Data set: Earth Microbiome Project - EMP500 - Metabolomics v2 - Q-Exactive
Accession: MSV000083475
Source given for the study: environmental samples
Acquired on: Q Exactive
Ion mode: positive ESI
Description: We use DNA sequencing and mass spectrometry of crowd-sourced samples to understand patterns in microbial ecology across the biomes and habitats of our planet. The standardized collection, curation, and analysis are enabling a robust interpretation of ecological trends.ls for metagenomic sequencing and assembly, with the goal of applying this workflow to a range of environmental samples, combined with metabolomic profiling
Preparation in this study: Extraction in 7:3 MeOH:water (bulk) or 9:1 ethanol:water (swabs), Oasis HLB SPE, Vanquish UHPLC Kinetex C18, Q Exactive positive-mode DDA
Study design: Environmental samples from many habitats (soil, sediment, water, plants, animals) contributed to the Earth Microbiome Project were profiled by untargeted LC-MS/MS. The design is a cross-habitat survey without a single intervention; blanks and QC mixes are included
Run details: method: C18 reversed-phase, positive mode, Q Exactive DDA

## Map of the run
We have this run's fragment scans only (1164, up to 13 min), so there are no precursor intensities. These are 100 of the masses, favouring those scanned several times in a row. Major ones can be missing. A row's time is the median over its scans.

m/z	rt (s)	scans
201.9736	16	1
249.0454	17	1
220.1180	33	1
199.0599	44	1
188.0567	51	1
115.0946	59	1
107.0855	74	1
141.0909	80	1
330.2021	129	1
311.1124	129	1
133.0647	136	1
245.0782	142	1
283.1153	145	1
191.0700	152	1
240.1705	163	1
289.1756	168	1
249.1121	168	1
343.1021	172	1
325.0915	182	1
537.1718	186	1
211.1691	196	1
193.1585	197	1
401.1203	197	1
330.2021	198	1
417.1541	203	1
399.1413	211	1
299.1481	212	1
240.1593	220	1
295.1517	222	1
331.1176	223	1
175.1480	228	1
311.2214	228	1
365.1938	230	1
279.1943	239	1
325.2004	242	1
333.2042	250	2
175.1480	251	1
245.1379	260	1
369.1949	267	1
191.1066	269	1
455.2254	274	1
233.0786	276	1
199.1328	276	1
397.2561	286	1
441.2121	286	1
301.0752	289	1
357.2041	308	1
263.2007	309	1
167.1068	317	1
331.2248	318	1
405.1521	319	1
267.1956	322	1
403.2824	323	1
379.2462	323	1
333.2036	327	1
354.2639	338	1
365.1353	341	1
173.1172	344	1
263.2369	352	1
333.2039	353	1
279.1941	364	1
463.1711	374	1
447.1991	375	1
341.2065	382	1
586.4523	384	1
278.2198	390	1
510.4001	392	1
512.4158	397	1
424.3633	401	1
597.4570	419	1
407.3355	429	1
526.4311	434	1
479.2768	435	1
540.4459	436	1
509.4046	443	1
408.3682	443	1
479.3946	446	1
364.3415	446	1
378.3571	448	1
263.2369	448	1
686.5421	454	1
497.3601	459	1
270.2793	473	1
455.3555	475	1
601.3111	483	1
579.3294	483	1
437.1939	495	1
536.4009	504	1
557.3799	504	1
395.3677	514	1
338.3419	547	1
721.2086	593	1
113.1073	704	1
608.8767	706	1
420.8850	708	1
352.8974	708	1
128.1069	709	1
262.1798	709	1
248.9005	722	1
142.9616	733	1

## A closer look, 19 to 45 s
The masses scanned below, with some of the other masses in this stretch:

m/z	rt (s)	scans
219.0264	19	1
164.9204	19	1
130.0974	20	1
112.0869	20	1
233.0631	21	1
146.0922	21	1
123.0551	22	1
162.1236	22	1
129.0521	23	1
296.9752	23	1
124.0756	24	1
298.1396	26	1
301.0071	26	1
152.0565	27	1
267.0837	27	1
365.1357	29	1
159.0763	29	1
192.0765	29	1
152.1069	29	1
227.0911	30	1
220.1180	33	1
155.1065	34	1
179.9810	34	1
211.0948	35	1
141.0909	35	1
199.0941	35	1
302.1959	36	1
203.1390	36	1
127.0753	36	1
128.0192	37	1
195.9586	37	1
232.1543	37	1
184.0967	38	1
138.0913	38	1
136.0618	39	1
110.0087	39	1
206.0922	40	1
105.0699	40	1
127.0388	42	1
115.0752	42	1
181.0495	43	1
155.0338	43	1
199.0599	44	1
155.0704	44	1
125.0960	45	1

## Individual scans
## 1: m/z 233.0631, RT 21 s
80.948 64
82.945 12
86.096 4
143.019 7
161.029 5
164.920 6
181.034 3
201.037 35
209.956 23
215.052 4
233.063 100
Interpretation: C7H14NaO7+; most likely C7H14O7 as [M+Na]+. No structure assigned.

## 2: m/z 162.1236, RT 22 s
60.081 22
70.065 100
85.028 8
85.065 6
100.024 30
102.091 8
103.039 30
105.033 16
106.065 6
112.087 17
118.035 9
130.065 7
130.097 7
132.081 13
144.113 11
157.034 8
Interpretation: Composition C6H16N3O2+; not identified further. This ion alone may not settle the call. Estimated probability 0.93.
Peaks:
- m/z 60.081 C3H10N+
- m/z 70.065 C4H8N+
- m/z 85.028 C4H5O2+
- m/z 85.065 C5H9O+
- m/z 102.091 C5H12NO+
- m/z 112.087 C5H10N3+
- m/z 130.097 C5H12N3O+
- m/z 144.113 C6H14N3O+

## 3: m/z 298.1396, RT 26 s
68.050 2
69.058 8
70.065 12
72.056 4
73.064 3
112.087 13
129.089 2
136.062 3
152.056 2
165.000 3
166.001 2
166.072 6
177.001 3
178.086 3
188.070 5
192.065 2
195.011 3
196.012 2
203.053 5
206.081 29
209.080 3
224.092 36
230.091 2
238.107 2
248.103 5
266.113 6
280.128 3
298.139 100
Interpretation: Composition C13H20N3O5+; not identified further. Estimated probability 0.98.
Peaks:
- m/z 68.050 C4H6N+
- m/z 70.065 C4H8N+
- m/z 112.087 C5H10N3+
- m/z 178.086 C10H12NO2+
- m/z 188.070 C11H10NO2+
- m/z 192.065 C10H10NO3+
- m/z 206.081 C11H12NO3+
- m/z 209.080 C11H13O4+
- m/z 224.092 C11H14NO4+
- m/z 238.107 C12H16NO4+
- m/z 248.103 C12H14N3O3+
- m/z 266.113 C12H16N3O4+
- m/z 280.128 C13H18N3O4+
- m/z 298.139 precursor

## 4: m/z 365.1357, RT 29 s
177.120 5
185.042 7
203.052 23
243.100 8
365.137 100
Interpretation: Best ion formula, uncertain: C17H22N3O4S+. The selected precursor is its M+1 isotope peak. Estimated probability 0.56.

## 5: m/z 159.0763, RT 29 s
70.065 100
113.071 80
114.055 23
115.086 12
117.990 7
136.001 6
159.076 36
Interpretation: C6H11N2O3+; most likely C6H10N2O3 as [M+H]+. No structure assigned. Estimated probability 0.84.
Structure candidates for C6H10N2O3 [M+H]+, most likely first:
- 0.09 NC(CCCN=C=O)C(=O)O (in silico)
- 0.07 2-oxo-1,3-diazepane-4-carboxylic acid, O=C1NCCCC(C(=O)O)N1
- 0.84 other
Peaks:
- m/z 70.065 C4H8N+
- m/z 113.071 C5H9N2O+
- m/z 114.055 C5H8NO2+
- m/z 115.086 C5H11N2O+
- m/z 159.076 precursor

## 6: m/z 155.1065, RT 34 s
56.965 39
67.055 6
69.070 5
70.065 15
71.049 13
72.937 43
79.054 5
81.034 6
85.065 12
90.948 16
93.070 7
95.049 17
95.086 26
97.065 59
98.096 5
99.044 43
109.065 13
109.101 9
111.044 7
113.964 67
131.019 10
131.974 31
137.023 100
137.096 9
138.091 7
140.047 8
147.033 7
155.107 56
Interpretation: Mass differences fit C2H6O to 109.065, C4H8 to 99.044, C2H4O2 to 95.086. Fragments with one fitting formula: 137.096 C9H13O+, 111.044 C6H7O2+, 109.101 C8H13+, 109.065 C7H9O+, 99.044 C5H7O2+, 98.096 C6H12N+, 97.065 C6H9O+, 95.086 C7H11+, 95.049 C6H7O+, 93.070 C7H9+, 85.065 C5H9O+, 81.034 C5H5O+, 79.054 C6H7+, 71.049 C4H7O+, 69.070 C5H9+, 67.055 C5H7+.

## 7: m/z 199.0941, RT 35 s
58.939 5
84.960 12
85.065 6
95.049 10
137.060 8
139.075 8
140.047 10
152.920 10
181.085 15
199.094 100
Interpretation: Best ion formula, uncertain: C6H11N6O2+. This ion alone may not settle the call.

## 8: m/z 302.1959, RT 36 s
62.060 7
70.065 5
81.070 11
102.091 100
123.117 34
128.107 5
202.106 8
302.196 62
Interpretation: [M+H]+ of C15H27NO5; best candidate, uncertain: CC1(C)CC(OC(=O)CCC(=O)O)CC(C)(C)N1CCO. Estimated probability 0.64.
Structure candidates for C15H27NO5 [M+H]+, most likely first:
- 0.64 CC1(C)CC(OC(=O)CCC(=O)O)CC(C)(C)N1CCO
- 0.05 CC1(C)CC(O)CC(C)(C)N1CCOC(=O)CCC(=O)O
- 0.04 CCON1C(C)(C)CC(OC(=O)CCC(=O)O)CC1(C)C
- 0.03 CC(O)N1C(C)(C)CC(OC(=O)CCC(=O)O)CC1(C)C
- 0.24 other
Peaks:
- m/z 62.060 C2H8NO+
- m/z 70.065 C4H8N+
- m/z 81.070 C6H9+
- m/z 102.091 C5H12NO+
- m/z 123.117 C9H15+
- m/z 128.107 C7H14NO+
- m/z 202.106 C9H16NO4+
- m/z 302.196 precursor

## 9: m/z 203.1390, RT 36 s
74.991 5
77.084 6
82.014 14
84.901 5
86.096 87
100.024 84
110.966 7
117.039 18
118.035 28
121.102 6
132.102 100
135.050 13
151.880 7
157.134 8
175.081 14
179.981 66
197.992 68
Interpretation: C9H19N2O3+; most likely C9H18N2O3 as [M+H]+. No structure assigned.

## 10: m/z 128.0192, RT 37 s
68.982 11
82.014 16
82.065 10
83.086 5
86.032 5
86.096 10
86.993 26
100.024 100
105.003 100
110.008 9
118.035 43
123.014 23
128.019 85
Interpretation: Likely magnesium adduct ion: MgC3H6NO3+. Estimated probability 0.73.

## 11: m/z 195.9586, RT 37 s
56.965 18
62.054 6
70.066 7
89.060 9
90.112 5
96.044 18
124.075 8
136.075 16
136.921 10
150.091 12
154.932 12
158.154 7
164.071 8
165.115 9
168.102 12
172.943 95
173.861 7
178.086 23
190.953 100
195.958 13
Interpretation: Likely inorganic or metal-containing ion. Estimated probability 0.80.

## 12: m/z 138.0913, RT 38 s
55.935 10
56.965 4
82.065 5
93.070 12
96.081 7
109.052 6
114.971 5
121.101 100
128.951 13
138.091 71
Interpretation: Composition C8H12NO+; not identified further.

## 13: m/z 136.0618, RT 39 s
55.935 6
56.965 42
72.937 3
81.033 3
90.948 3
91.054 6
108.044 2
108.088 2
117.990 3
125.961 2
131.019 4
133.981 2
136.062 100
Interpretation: Composition C5H6N5+; not identified further.

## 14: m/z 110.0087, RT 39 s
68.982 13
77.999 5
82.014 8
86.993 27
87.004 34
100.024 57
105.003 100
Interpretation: Likely magnesium adduct ion: MgC3H4NO2+. Estimated probability 0.88.

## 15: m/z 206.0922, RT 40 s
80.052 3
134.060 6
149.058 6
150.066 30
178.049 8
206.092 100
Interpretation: C10H12N3O2+; most likely C10H11N3O2 as [M+H]+. No structure assigned. Estimated probability 0.88.
Peaks:
- m/z 134.060 C8H8NO+
- m/z 149.058 C7H7N3O+•
- m/z 150.066 C7H8N3O+
- m/z 206.092 precursor

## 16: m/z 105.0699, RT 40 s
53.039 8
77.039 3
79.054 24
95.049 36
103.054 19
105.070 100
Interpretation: Composition C8H9+; not identified further.

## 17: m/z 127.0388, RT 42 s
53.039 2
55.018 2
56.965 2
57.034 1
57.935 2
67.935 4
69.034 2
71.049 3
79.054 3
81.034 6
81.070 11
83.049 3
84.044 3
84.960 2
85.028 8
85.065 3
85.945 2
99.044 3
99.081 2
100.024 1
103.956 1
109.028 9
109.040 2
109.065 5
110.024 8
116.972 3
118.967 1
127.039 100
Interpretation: Composition C6H7O3+; not identified further.

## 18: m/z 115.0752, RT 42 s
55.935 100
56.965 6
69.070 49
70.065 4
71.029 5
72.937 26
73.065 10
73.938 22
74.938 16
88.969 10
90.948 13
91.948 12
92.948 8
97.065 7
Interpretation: C6H11O2+; most likely C6H10O2 as [M+H]+. No structure assigned. Much of the strong signal is not assigned to this ion.

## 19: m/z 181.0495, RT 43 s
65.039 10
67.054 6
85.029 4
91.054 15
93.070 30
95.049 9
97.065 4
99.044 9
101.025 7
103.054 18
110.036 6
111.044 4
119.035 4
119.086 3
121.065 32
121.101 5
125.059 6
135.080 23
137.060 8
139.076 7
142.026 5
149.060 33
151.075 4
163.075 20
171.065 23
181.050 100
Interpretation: Best ion formula, uncertain: C9H9O4+. Estimated probability 0.89.
Peaks:
- m/z 65.039 C5H5+
- m/z 67.054 C5H7+
- m/z 85.029 C4H5O2+
- m/z 91.054 C7H7+
- m/z 93.070 C7H9+
- m/z 95.049 C6H7O+
- m/z 97.065 C6H9O+
- m/z 99.044 C5H7O2+
- m/z 103.054 C8H7+
- m/z 110.036 C6H6O2+•
- m/z 111.044 C6H7O2+
- m/z 125.059 C7H9O2+
- m/z 137.060 C8H9O2+
- m/z 142.026 C6H6O4+•
- m/z 181.050 precursor

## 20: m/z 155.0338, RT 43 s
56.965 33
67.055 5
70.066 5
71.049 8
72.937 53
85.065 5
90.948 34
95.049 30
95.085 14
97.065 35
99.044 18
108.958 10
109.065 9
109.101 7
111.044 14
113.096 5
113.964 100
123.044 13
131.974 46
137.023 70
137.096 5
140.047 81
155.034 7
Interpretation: Composition C7H7O4+; not identified further. Much of the strong signal is not assigned to this ion.

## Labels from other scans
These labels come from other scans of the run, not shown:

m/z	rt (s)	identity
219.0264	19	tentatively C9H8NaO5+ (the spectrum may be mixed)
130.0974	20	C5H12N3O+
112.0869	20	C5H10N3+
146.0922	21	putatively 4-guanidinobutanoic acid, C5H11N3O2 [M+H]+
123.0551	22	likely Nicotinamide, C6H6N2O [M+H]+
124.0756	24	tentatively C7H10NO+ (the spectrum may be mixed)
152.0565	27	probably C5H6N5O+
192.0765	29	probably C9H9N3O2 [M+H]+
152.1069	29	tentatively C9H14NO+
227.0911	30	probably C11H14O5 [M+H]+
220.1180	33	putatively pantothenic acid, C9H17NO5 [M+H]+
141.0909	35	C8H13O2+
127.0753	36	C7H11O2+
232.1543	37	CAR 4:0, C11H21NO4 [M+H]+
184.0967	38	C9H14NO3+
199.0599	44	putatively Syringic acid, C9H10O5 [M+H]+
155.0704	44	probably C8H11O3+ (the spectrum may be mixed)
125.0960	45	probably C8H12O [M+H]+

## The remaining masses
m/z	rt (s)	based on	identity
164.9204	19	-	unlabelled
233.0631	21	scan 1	probably C7H14O7 [M+Na]+
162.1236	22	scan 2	probably C6H16N3O2+
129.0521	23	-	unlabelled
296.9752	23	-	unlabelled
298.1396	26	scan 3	C13H20N3O5+
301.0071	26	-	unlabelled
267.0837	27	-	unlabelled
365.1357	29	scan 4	perhaps an isotope peak of C17H22N3O4S+
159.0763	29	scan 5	probably C6H10N2O3 [M+H]+
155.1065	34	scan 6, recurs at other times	unlabelled (perhaps background, or a peak's tail)
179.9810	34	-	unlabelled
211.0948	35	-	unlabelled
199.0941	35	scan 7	tentatively C6H11N6O2+
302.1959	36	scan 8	tentatively CC1(C)CC(OC(=O)CCC(=O)O)CC(C)(C)N1CCO, C15H27NO5 [M+H]+, usually a lab contaminant
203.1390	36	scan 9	probably C9H18N2O3 [M+H]+
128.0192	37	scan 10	probably a magnesium adduct ion
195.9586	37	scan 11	probably an inorganic or metal-containing ion
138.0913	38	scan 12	probably C8H12NO+
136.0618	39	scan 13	probably C5H6N5+
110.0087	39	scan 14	probably a magnesium adduct ion
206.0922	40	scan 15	probably C10H11N3O2 [M+H]+
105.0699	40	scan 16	probably C8H9+
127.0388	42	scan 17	probably C6H7O3+
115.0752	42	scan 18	probably C6H10O2 [M+H]+ (the spectrum may be mixed)
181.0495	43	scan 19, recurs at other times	tentatively C9H9O4+ (perhaps background, or a peak's tail)
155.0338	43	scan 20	probably C7H7O4+ (the spectrum may be mixed)